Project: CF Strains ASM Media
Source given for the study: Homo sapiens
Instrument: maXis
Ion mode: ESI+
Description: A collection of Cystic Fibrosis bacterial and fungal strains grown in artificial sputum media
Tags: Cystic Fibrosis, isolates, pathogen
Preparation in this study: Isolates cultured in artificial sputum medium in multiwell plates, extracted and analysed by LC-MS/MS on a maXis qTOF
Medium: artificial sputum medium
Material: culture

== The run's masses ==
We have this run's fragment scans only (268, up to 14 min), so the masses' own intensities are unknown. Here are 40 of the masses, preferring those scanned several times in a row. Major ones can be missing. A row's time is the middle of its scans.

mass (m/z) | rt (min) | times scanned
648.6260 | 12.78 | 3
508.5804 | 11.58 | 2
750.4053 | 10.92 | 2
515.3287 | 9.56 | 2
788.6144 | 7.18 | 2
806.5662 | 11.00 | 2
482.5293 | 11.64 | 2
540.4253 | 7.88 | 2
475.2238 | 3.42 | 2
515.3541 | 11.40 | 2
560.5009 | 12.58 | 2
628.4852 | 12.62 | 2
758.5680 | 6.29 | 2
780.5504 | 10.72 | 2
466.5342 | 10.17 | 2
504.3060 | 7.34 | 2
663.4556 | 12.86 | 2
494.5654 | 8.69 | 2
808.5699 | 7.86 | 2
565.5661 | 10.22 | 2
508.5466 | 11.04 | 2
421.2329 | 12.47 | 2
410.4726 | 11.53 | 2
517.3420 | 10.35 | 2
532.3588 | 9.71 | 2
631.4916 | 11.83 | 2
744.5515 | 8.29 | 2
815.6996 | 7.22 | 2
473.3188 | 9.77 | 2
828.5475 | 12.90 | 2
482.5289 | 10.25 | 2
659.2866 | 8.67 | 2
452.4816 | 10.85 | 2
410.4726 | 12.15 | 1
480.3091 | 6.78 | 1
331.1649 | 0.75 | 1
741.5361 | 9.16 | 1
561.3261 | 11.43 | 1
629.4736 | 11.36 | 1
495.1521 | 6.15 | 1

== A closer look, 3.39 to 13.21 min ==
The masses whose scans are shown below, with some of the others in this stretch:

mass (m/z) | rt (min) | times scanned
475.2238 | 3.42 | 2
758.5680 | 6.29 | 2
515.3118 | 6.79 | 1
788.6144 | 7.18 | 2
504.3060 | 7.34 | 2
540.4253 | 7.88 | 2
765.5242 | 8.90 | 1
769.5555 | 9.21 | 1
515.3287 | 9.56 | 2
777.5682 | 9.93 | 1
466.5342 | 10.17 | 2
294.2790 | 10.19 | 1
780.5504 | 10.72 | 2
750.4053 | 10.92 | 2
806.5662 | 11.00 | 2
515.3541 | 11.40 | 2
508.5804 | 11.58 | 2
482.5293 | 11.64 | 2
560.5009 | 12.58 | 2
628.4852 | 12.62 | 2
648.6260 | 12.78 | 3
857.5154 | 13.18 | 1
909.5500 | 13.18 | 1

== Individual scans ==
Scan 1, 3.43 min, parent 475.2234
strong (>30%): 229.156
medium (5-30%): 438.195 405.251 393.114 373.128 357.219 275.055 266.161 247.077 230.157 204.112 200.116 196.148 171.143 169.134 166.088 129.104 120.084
By mass alone: 129.104 C6H13N2O+.

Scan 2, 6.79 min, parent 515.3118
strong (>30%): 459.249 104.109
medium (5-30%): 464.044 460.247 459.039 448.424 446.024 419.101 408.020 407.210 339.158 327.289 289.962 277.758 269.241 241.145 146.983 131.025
Losses from the precursor: C4H8 to 459.249. Ion formula probably C29H43N2O6+.

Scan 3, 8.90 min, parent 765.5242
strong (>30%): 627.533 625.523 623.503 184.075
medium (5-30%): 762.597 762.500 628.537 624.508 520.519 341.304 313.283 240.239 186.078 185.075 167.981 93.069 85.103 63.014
Losses from the precursor: C2H8NO4P to 624.508. Ion formula probably C43H75NO8P+. Likely class: Glycerophospholipids. What was isolated is the M+1 isotope of that ion.

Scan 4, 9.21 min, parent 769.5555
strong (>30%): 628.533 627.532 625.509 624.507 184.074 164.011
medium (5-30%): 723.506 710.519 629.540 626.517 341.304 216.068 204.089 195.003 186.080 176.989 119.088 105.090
Ion formula probably C43H79NO8P+. What was isolated is the M+1 isotope of that ion.

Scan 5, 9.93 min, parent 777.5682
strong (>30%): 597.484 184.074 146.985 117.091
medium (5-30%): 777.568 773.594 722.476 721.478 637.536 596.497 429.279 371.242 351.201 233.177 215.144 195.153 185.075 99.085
Unassigned.

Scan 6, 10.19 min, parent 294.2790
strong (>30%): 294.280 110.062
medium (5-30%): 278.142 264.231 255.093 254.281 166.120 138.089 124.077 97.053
Ion formula probably C19H36NO+.

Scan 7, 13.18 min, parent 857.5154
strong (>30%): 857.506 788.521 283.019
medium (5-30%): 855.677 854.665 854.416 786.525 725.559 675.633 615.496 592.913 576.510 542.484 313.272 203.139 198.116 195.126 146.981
Probably PI 34:2, C43H79O13P, as [M+Na]+.

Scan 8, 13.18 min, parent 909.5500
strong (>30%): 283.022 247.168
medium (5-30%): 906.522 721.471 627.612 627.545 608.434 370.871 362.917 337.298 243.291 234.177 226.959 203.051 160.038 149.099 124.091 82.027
A weak lead: PI 38:4, C47H83O13P, [M+Na]+.

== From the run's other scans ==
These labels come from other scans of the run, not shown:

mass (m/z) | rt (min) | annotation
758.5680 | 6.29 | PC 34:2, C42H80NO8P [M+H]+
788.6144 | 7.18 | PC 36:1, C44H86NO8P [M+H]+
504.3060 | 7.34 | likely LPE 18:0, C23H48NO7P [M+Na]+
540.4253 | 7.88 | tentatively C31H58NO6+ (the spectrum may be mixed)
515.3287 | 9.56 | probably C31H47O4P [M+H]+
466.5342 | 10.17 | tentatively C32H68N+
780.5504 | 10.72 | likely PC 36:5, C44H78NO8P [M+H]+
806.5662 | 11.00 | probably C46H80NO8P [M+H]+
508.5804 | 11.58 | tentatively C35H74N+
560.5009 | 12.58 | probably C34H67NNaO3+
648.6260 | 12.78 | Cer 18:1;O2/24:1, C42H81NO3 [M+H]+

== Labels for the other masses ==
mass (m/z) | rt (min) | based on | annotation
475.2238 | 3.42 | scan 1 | unlabelled
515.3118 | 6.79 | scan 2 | tentatively C29H43N2O6+
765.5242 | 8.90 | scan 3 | perhaps an isotope peak of C43H75NO8P+
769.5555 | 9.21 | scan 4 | perhaps an isotope peak of C43H79NO8P+
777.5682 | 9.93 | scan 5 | unlabelled
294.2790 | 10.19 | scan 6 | tentatively C19H36NO+
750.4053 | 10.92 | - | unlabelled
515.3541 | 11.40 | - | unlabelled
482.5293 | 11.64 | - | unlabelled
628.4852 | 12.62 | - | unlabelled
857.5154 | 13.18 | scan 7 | likely PI 34:2, C43H79O13P [M+Na]+
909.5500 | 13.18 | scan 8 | tentatively PI 38:4, C47H83O13P [M+Na]+